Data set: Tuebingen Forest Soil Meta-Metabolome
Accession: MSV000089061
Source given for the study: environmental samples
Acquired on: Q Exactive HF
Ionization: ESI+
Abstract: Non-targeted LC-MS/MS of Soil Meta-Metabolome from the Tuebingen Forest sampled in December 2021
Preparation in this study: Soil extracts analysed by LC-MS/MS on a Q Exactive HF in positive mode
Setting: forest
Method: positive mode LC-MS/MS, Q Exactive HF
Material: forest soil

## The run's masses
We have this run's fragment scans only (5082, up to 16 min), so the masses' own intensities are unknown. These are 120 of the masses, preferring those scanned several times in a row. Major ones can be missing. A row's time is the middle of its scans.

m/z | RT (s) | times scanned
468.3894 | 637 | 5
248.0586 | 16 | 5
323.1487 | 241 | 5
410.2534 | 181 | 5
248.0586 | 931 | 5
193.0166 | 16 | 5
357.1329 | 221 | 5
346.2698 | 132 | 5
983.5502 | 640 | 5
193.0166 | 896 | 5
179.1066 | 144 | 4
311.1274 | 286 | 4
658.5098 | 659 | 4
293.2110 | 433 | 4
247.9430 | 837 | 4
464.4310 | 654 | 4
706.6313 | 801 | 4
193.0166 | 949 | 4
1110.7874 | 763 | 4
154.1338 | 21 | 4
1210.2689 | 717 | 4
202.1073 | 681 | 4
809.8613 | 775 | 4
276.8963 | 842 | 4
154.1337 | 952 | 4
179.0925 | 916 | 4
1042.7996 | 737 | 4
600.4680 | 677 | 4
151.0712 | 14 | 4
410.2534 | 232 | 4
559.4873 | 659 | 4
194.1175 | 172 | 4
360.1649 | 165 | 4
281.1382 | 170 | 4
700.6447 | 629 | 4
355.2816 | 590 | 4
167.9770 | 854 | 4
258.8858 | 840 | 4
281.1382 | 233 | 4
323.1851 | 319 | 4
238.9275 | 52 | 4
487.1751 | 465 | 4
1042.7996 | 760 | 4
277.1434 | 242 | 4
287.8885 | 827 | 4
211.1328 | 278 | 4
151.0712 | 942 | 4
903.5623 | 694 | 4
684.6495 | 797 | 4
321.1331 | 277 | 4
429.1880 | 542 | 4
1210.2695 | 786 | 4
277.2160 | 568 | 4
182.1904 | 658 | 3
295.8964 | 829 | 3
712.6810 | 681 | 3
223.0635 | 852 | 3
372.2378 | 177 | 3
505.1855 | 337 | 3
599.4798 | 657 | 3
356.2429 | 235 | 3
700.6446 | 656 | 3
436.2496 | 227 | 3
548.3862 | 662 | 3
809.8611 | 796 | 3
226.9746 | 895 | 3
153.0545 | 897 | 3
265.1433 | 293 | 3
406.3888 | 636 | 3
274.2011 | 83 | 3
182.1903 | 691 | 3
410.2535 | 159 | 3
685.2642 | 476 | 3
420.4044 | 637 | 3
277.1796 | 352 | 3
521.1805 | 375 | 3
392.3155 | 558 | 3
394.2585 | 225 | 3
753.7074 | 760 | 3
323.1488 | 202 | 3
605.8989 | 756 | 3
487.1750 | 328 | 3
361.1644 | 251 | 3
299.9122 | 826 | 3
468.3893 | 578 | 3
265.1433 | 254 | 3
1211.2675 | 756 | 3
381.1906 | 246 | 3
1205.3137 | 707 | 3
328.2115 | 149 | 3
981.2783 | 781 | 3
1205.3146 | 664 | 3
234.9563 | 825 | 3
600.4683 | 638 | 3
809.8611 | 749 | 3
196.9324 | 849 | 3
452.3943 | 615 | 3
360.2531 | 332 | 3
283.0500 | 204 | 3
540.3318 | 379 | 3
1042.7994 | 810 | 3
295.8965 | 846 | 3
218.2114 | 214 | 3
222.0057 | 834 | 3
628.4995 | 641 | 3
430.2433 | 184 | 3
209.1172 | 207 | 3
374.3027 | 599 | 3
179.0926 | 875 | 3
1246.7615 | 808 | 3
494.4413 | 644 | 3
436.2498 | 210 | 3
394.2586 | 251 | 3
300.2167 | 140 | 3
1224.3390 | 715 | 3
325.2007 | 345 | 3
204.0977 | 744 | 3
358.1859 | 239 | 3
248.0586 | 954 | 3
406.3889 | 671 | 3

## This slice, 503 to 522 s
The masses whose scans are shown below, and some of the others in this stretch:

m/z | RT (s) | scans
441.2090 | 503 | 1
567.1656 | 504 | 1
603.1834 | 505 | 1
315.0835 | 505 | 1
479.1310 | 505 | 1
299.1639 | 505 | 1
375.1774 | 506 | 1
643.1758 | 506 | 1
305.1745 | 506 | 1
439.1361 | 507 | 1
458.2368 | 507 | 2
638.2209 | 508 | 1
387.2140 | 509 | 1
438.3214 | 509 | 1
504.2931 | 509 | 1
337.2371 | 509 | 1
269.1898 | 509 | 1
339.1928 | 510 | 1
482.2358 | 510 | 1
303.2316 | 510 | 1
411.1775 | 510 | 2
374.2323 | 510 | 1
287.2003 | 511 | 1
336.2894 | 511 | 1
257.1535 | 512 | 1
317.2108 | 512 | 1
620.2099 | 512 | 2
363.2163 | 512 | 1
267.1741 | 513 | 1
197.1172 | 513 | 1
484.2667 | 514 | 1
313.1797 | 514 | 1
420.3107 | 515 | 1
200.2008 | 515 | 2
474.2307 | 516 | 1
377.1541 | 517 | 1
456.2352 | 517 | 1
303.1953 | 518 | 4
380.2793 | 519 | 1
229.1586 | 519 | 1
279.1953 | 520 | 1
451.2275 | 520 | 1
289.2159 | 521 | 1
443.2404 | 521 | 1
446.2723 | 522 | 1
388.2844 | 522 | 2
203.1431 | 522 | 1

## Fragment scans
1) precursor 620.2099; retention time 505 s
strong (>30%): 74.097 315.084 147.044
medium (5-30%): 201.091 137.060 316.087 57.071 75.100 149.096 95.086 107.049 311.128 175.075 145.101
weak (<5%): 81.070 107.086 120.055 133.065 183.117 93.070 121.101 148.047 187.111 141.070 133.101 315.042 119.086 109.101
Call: Fragments with one fitting formula: 107.049 C7H7O+, 95.086 C7H11+, 74.097 C4H12N+. Tentative formulas, best first: C26H39NO14P+, score 0.35; C31H35NNaO11+, score 0.15.

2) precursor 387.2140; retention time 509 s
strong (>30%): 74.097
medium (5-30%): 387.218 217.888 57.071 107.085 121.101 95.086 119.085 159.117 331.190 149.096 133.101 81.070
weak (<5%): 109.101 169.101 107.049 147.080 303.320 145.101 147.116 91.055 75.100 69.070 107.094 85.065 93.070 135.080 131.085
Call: Likely formula C21H32O5 ([M+Na]+, ion C21H32NaO5+). Much of the strong signal is not assigned to this ion.

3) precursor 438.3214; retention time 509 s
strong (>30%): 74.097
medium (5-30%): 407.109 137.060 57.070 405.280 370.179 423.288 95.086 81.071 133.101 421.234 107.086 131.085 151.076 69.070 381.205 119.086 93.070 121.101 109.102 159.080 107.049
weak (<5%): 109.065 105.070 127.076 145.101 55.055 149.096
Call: Tentative composition C25H44NO5+.
Peak formulas, by exact mass:
- m/z 159.080 C11H11O+
- m/z 151.076 C9H11O2+
- m/z 137.060 C8H9O2+
- m/z 127.076 C7H11O2+
- m/z 119.086 C9H11+
- m/z 109.102 C8H13+
- m/z 109.065 C7H9O+
- m/z 107.086 C8H11+
- m/z 107.049 C7H7O+
- m/z 105.070 C8H9+
- m/z 95.086 C7H11+
- m/z 93.070 C7H9+
- m/z 81.071 C6H9+
- m/z 74.097 C4H12N+
- m/z 69.070 C5H9+
- m/z 57.070 C4H9+
- m/z 55.055 C4H7+

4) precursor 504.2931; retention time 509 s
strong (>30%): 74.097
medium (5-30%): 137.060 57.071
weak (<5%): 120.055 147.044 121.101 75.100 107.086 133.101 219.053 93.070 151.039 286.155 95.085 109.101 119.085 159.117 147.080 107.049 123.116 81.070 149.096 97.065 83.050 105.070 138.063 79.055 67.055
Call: Tentative composition C26H43NNaO7+. Another ion of the same compound would help confirm this.
Peak formulas, by exact mass:
- m/z 137.060 C8H9O2+
- m/z 74.097 C4H12N+
- m/z 57.071 C4H9+

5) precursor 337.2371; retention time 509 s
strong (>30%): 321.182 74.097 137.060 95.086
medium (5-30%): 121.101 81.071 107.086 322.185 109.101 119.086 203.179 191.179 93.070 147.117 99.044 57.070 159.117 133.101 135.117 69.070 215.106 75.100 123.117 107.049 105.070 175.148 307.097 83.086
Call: Likely formula C20H32O4 ([M+H]+, ion C20H33O4+).
Peak formulas, by exact mass:
- m/z 203.179 C15H23+ (loss of C5H10O4)
- m/z 191.179 C14H23+ (loss of C6H10O4)
- m/z 175.148 C13H19+ (loss of C7H14O4)
- m/z 137.060 C8H9O2+
- m/z 135.117 C10H15+
- m/z 123.117 C9H15+
- m/z 119.086 C9H11+
- m/z 109.101 C8H13+
- m/z 107.086 C8H11+
- m/z 107.049 C7H7O+
- m/z 105.070 C8H9+
- m/z 99.044 C5H7O2+
- m/z 95.086 C7H11+
- m/z 93.070 C7H9+
- m/z 83.086 C6H11+
- m/z 81.071 C6H9+
- m/z 69.070 C5H9+
- m/z 57.070 C4H9+

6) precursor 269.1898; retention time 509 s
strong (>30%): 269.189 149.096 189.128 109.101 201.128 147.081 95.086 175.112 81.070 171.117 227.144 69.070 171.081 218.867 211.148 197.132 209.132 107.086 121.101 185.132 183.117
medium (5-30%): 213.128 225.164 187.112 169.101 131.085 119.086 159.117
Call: Ion formula C19H25O+; adduct and structure open.
Peak formulas, by exact mass:
- m/z 269.189 precursor
- m/z 227.144 C16H19O+ (loss of C3H6)
- m/z 225.164 C17H21+ (loss of C2H4O)
- m/z 213.128 C15H17O+ (loss of C4H8)
- m/z 211.148 C16H19+ (loss of C3H6O)
- m/z 209.132 C16H17+ (loss of C3H8O)
- m/z 201.128 C14H17O+ (loss of C5H8)
- m/z 197.132 C15H17+ (loss of C4H8O)
- m/z 189.128 C13H17O+ (loss of C6H8)
- m/z 187.112 C13H15O+ (loss of C6H10)
- m/z 185.132 C14H17+ (loss of C5H8O)
- m/z 183.117 C14H15+ (loss of C5H10O)
- m/z 175.112 C12H15O+ (loss of C7H10)
- m/z 171.117 C13H15+ (loss of C6H10O)
- m/z 171.081 C12H11O+ (loss of C7H14)
- m/z 169.101 C13H13+ (loss of C6H12O)
- m/z 119.086 C9H11+ (loss of C10H14O)
- m/z 109.101 C8H13+ (loss of C11H12O)
- m/z 107.086 C8H11+ (loss of C11H14O)
- m/z 95.086 C7H11+ (loss of C12H14O)
- m/z 81.070 C6H9+ (loss of C13H16O)
- m/z 69.070 C5H9+

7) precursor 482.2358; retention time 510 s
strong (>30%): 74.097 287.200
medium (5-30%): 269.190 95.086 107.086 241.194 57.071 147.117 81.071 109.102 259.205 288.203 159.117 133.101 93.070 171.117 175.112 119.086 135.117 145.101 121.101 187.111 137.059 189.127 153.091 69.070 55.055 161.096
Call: Fragments with one fitting formula: 171.117 C13H15+, 153.091 C9H13O2+, 135.117 C10H15+, 119.086 C9H11+, 109.102 C8H13+, 107.086 C8H11+, 95.086 C7H11+, 93.070 C7H9+, 74.097 C4H12N+.

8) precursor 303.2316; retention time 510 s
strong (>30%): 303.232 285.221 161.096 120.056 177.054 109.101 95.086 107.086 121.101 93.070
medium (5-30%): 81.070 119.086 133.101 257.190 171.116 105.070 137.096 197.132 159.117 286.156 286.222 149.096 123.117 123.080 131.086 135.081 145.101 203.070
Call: Ion formula C20H31O2+; adduct and structure open.
Peak formulas, by exact mass:
- m/z 303.232 precursor
- m/z 257.190 C18H25O+ (loss of C2H6O)
- m/z 171.116 C13H15+ (loss of C7H16O2)
- m/z 161.096 C11H13O+ (loss of C9H18O)
- m/z 137.096 C9H13O+ (loss of C11H18O)
- m/z 135.081 C9H11O+ (loss of C11H20O)
- m/z 123.117 C9H15+ (loss of C11H16O2)
- m/z 123.080 C8H11O+ (loss of C12H20O)
- m/z 119.086 C9H11+ (loss of C11H20O2)
- m/z 109.101 C8H13+ (loss of C12H18O2)
- m/z 107.086 C8H11+ (loss of C12H20O2)
- m/z 105.070 C8H9+ (loss of C12H22O2)
- m/z 95.086 C7H11+
- m/z 93.070 C7H9+
- m/z 81.070 C6H9+

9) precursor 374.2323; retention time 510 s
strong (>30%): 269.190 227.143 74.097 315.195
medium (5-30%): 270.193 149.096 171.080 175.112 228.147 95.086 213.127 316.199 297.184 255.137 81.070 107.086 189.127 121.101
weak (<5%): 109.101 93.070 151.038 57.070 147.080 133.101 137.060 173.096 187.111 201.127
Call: Ion formula C22H32NO4+; adduct and structure open.
Peak formulas, by exact mass:
- m/z 315.195 C20H27O3+ (loss of C2H5NO)
- m/z 269.190 C19H25O+ (loss of C3H7NO3)
- m/z 227.143 C16H19O+ (loss of C6H13NO3)
- m/z 213.127 C15H17O+ (loss of C7H15NO3)
- m/z 189.127 C13H17O+ (loss of C9H15NO3)
- m/z 175.112 C12H15O+ (loss of C10H17NO3)
- m/z 171.080 C12H11O+
- m/z 151.038 C8H7O3+
- m/z 109.101 C8H13+
- m/z 107.086 C8H11+
- m/z 95.086 C7H11+
- m/z 93.070 C7H9+
- m/z 81.070 C6H9+
- m/z 57.070 C4H9+

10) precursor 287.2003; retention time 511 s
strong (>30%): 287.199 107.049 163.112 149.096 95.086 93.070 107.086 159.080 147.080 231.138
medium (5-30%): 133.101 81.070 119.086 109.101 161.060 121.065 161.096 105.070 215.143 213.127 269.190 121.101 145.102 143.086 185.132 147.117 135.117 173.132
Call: Ion formula C19H27O2+; adduct and structure open.
Peak formulas, by exact mass:
- m/z 287.199 precursor
- m/z 269.190 C19H25O+ (loss of H2O)
- m/z 231.138 C15H19O2+ (loss of C4H8)
- m/z 215.143 C15H19O+ (loss of C4H8O)
- m/z 213.127 C15H17O+ (loss of C4H10O)
- m/z 185.132 C14H17+ (loss of C5H10O2)
- m/z 173.132 C13H17+ (loss of C6H10O2)
- m/z 163.112 C11H15O+ (loss of C8H12O)
- m/z 161.096 C11H13O+ (loss of C8H14O)
- m/z 161.060 C10H9O2+ (loss of C9H18)
- m/z 159.080 C11H11O+ (loss of C8H16O)
- m/z 143.086 C11H11+ (loss of C8H16O2)
- m/z 135.117 C10H15+ (loss of C9H12O2)
- m/z 121.065 C8H9O+ (loss of C11H18O)
- m/z 119.086 C9H11+ (loss of C10H16O2)
- m/z 109.101 C8H13+ (loss of C11H14O2)
- m/z 107.086 C8H11+ (loss of C11H16O2)
- m/z 107.049 C7H7O+ (loss of C12H20O)
- m/z 105.070 C8H9+ (loss of C11H18O2)
- m/z 95.086 C7H11+ (loss of C12H16O2)
- m/z 93.070 C7H9+ (loss of C12H18O2)
- m/z 81.070 C6H9+

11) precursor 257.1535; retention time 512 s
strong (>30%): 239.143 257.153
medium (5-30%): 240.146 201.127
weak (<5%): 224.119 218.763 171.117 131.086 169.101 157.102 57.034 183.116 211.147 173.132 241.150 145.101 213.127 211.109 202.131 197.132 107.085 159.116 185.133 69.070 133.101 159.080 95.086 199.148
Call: Likely formula C17H20O2 ([M+H]+, ion C17H21O2+).
Peak formulas, by exact mass:
- m/z 257.153 precursor
- m/z 239.143 C17H19O+ (loss of H2O)
- m/z 201.127 C14H17O+ (loss of C3H4O)

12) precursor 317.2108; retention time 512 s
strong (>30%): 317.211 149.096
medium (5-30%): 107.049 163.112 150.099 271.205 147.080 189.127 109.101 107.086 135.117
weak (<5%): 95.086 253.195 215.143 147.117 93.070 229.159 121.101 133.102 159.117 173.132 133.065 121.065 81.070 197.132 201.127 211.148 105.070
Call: Likely formula C20H28O3 ([M+H]+, ion C20H29O3+). Class: Prenol lipids.
Ranked candidates for C20H28O3 [M+H]+:
- CC(C)C1C=CC2=C(CCC3C(C)(C(=O)O)CCCC23C)C1=O 0.31
- C=CC1(C)CC2CCC3C(C)(C(=O)O)CCCC3(C)C2=CC1=O 0.13
- CC(C)C1=CC2=CCC3C(C)(C(=O)O)CCCC3(C)C2CC1=O 0.11
- C=C1C(=O)C23CCC1CC2C1(C)CCCC(C)(C(=O)O)C1CC3 0.07
- CC1=CC23CCC4C(C)(C(=O)O)CCCC4(C)C2CC1C(=O)C3 0.04
- none of these 0.34
Peak formulas, by exact mass:
- m/z 317.211 precursor
- m/z 253.195 C19H25+ (loss of CH2O2 + H2O)
- m/z 229.159 C16H21O+ (loss of C4H8O2)
- m/z 215.143 C15H19O+ (loss of C5H10O2)
- m/z 189.127 C13H17O+ (loss of C7H12O2)
- m/z 173.132 C13H17+ (loss of C7H12O3)
- m/z 163.112 C11H15O+ (loss of C9H14O2)
- m/z 135.117 C10H15+ (loss of C10H14O3)
- m/z 109.101 C8H13+
- m/z 107.086 C8H11+
- m/z 107.049 C7H7O+
- m/z 95.086 C7H11+
- m/z 93.070 C7H9+

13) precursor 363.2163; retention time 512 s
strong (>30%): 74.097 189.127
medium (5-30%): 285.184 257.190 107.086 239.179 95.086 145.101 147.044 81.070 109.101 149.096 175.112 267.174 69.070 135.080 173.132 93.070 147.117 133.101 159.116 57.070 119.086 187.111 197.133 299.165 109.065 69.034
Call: Likely formula C21H30O5 ([M+H]+, ion C21H31O5+).
Ranked candidates for C21H30O5 [M+H]+:
- ludongnin G, COC1OCC2(C)CCCC3(COC(=O)C45CC(CCC43)C(C)C5=O)C12 0.07
- COC1C=C(CCC2C(C)=CCC3C(C)(C(=O)O)CCCC23C)C(=O)O1 0.04
- COC1C=C(CCC2(C)C(C)CCC3(C)C(C(=O)O)=CCCC32)C(=O)O1 0.03
- COC(=O)C1(C)CCCC2(C)C3CCC(=CC(=O)O)C(C)C3C(=O)CC12 0.03
- none of these 0.83
Peak formulas, by exact mass:
- m/z 299.165 C19H23O3+
- m/z 267.174 C19H23O+
- m/z 257.190 C18H25O+ (loss of C3H6O4)
- m/z 239.179 C18H23+ (loss of C3H8O5)
- m/z 197.133 C15H17+ (loss of C6H14O5)
- m/z 189.127 C13H17O+ (loss of C8H14O4)
- m/z 187.111 C13H15O+ (loss of C8H16O4)
- m/z 175.112 C12H15O+ (loss of C9H16O4)
- m/z 173.132 C13H17+ (loss of C8H14O5)
- m/z 147.044 C9H7O2+
- m/z 135.080 C9H11O+
- m/z 119.086 C9H11+
- m/z 109.101 C8H13+
- m/z 109.065 C7H9O+
- m/z 107.086 C8H11+
- m/z 95.086 C7H11+
- m/z 93.070 C7H9+
- m/z 81.070 C6H9+
- m/z 69.070 C5H9+
- m/z 69.034 C4H5O+
- m/z 57.070 C4H9+

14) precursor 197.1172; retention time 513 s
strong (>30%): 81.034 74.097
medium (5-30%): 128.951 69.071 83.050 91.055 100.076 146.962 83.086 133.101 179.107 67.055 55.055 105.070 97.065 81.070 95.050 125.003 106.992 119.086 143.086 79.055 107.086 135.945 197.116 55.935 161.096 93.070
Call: Likely formula C11H16O3 ([M+H]+, ion C11H17O3+).
Ranked candidates for C11H16O3 [M+H]+:
- 7-(furan-2-yl)heptanoic acid, O=C(O)CCCCCCc1ccco1 (in silico) 0.15
- none of these 0.85
Peak formulas, by exact mass:
- m/z 197.116 precursor
- m/z 179.107 C11H15O2+ (loss of H2O)
- m/z 161.096 C11H13O+ (loss of 2 H2O)
- m/z 143.086 C11H11+ (loss of 3 H2O)
- m/z 119.086 C9H11+ (loss of C2H6O3)
- m/z 107.086 C8H11+ (loss of C3H6O3)
- m/z 105.070 C8H9+ (loss of C3H8O3)
- m/z 97.065 C6H9O+ (loss of C5H8O2)
- m/z 95.050 C6H7O+ (loss of C5H10O2)
- m/z 93.070 C7H9+ (loss of C4H8O3)
- m/z 91.055 C7H7+ (loss of C4H10O3)
- m/z 83.086 C6H11+ (loss of C5H6O3)
- m/z 83.050 C5H7O+ (loss of C6H10O2)
- m/z 81.070 C6H9+ (loss of C5H8O3)
- m/z 81.034 C5H5O+ (loss of C6H12O2)
- m/z 79.055 C6H7+ (loss of C5H10O3)
- m/z 69.071 C5H9+ (loss of C6H8O3)
- m/z 67.055 C5H7+ (loss of C6H10O3)
- m/z 55.055 C4H7+ (loss of C7H10O3)

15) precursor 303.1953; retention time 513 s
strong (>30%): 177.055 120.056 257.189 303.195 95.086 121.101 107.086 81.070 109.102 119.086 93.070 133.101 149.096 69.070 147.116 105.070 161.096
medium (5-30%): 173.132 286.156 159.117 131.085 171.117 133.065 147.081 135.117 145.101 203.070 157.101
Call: Ion formula C19H27O3+; adduct and structure open.
Peak formulas, by exact mass:
- m/z 303.195 precursor
- m/z 203.070 C12H11O3+ (loss of C7H16)
- m/z 177.055 C10H9O3+ (loss of C9H18)
- m/z 173.132 C13H17+ (loss of C6H10O3)
- m/z 171.117 C13H15+ (loss of C6H12O3)
- m/z 161.096 C11H13O+ (loss of C8H14O2)
- m/z 157.101 C12H13+ (loss of C7H14O3)
- m/z 135.117 C10H15+ (loss of C9H12O3)
- m/z 133.065 C9H9O+ (loss of C10H18O2)
- m/z 119.086 C9H11+ (loss of C10H16O3)
- m/z 109.102 C8H13+ (loss of C11H14O3)
- m/z 107.086 C8H11+ (loss of C11H16O3)
- m/z 105.070 C8H9+ (loss of C11H18O3)
- m/z 95.086 C7H11+
- m/z 93.070 C7H9+
- m/z 81.070 C6H9+
- m/z 69.070 C5H9+

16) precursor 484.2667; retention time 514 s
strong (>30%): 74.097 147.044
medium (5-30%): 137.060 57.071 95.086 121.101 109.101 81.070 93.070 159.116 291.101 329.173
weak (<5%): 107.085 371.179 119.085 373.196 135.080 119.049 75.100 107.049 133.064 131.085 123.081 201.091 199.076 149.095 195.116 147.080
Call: Tentative composition C26H39NNaO6+. Another ion of the same compound would help confirm this.
Peak formulas, by exact mass:
- m/z 329.173 C18H26NaO4+ (loss of C8H13NO2)
- m/z 147.044 C9H7O2+
- m/z 137.060 C8H9O2+
- m/z 135.080 C9H11O+
- m/z 133.064 C9H9O+
- m/z 119.085 C9H11+
- m/z 119.049 C8H7O+
- m/z 109.101 C8H13+
- m/z 107.085 C8H11+
- m/z 107.049 C7H7O+
- m/z 95.086 C7H11+
- m/z 93.070 C7H9+
- m/z 81.070 C6H9+
- m/z 74.097 C4H12N+
- m/z 57.071 C4H9+

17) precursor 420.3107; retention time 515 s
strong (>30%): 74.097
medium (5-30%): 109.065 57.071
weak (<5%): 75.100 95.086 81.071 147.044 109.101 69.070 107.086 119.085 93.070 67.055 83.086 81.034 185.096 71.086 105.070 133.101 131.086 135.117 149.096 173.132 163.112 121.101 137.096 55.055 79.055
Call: Ion formula C25H42NO4+; adduct and structure open.
Peak formulas, by exact mass:
- m/z 147.044 C9H7O2+
- m/z 109.065 C7H9O+
- m/z 95.086 C7H11+
- m/z 81.071 C6H9+
- m/z 57.071 C4H9+

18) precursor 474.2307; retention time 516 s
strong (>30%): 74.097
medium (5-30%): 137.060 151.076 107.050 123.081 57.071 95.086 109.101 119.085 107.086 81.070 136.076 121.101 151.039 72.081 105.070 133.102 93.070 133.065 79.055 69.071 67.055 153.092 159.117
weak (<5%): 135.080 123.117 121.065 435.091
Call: Tentative formulas, best first: C26H36NO5S+, score 0.71; C20H37NNaO10+, score 0.28. If right, neutral C26H35NO5S, [M+H]+. Under C26H36NO5S+: fragment formulas: 153.092 C9H13O2+, 151.076 C9H11O2+, 151.039 C8H7O3+, 137.060 C8H9O2+, 136.076 C8H10NO+, 135.080 C9H11O+, 133.065 C9H9O+, 123.117 C9H15+, 123.081 C8H11O+, 121.065 C8H9O+, 119.085 C9H11+, 109.101 C8H13+, 107.086 C8H11+, 107.050 C7H7O+, 105.070 C8H9+, 95.086 C7H11+, 93.070 C7H9+, 81.070 C6H9+, 79.055 C6H7+, 74.097 C4H12N+, 72.081 C4H10N+, 69.071 C5H9+, 67.055 C5H7+, 57.071 C4H9+.

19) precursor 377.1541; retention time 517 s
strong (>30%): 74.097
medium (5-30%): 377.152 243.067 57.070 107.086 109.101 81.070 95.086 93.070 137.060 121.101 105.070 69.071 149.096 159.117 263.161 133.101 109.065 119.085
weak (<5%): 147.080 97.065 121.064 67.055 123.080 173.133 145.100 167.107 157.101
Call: Fragments with one fitting formula: 119.085 C9H11+, 109.101 C8H13+, 109.065 C7H9O+, 107.086 C8H11+, 105.070 C8H9+, 95.086 C7H11+, 93.070 C7H9+, 81.070 C6H9+.

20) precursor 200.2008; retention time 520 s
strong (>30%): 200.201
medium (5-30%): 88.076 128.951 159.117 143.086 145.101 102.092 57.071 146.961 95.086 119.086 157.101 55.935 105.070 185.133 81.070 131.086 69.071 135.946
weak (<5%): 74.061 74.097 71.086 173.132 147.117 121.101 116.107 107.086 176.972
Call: Likely formula C12H25NO ([M+H]+, ion C12H26NO+).

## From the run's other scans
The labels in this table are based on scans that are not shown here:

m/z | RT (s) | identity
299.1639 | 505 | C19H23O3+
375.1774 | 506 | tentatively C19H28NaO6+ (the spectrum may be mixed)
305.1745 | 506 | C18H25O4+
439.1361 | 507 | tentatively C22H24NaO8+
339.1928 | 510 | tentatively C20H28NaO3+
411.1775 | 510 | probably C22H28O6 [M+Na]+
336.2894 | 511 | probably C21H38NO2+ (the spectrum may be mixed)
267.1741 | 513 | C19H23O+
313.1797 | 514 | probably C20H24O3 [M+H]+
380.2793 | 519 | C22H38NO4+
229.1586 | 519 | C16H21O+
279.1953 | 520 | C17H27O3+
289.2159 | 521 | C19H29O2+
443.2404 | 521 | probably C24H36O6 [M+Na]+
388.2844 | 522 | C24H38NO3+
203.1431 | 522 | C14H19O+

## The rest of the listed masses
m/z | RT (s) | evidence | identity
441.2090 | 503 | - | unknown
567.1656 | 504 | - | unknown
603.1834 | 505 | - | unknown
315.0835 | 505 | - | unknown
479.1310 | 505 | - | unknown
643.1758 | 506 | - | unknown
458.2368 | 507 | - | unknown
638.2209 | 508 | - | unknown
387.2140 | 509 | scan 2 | probably C21H32O5 [M+Na]+ (the spectrum may be mixed)
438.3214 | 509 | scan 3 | tentatively C25H44NO5+
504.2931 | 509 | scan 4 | tentatively C26H43NNaO7+
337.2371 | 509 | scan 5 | probably C20H32O4 [M+H]+
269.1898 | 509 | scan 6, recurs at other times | C19H25O+ (perhaps background, or a peak's tail)
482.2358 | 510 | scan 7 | unknown
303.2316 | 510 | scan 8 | C20H31O2+
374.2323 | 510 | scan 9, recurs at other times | C22H32NO4+ (perhaps background, or a peak's tail)
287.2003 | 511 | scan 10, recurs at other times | C19H27O2+ (perhaps background, or a peak's tail)
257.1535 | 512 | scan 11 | probably C17H20O2 [M+H]+
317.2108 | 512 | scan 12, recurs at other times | probably C20H28O3 [M+H]+ (perhaps background, or a peak's tail)
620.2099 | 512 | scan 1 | unknown
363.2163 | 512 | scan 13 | probably C21H30O5 [M+H]+
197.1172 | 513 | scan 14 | probably C11H16O3 [M+H]+
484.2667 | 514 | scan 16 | tentatively C26H39NNaO6+
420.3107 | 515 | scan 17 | C25H42NO4+
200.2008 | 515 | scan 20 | probably C12H25NO [M+H]+
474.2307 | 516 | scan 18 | unknown
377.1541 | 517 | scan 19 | unknown
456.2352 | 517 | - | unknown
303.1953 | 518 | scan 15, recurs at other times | C19H27O3+ (perhaps background, or a peak's tail)
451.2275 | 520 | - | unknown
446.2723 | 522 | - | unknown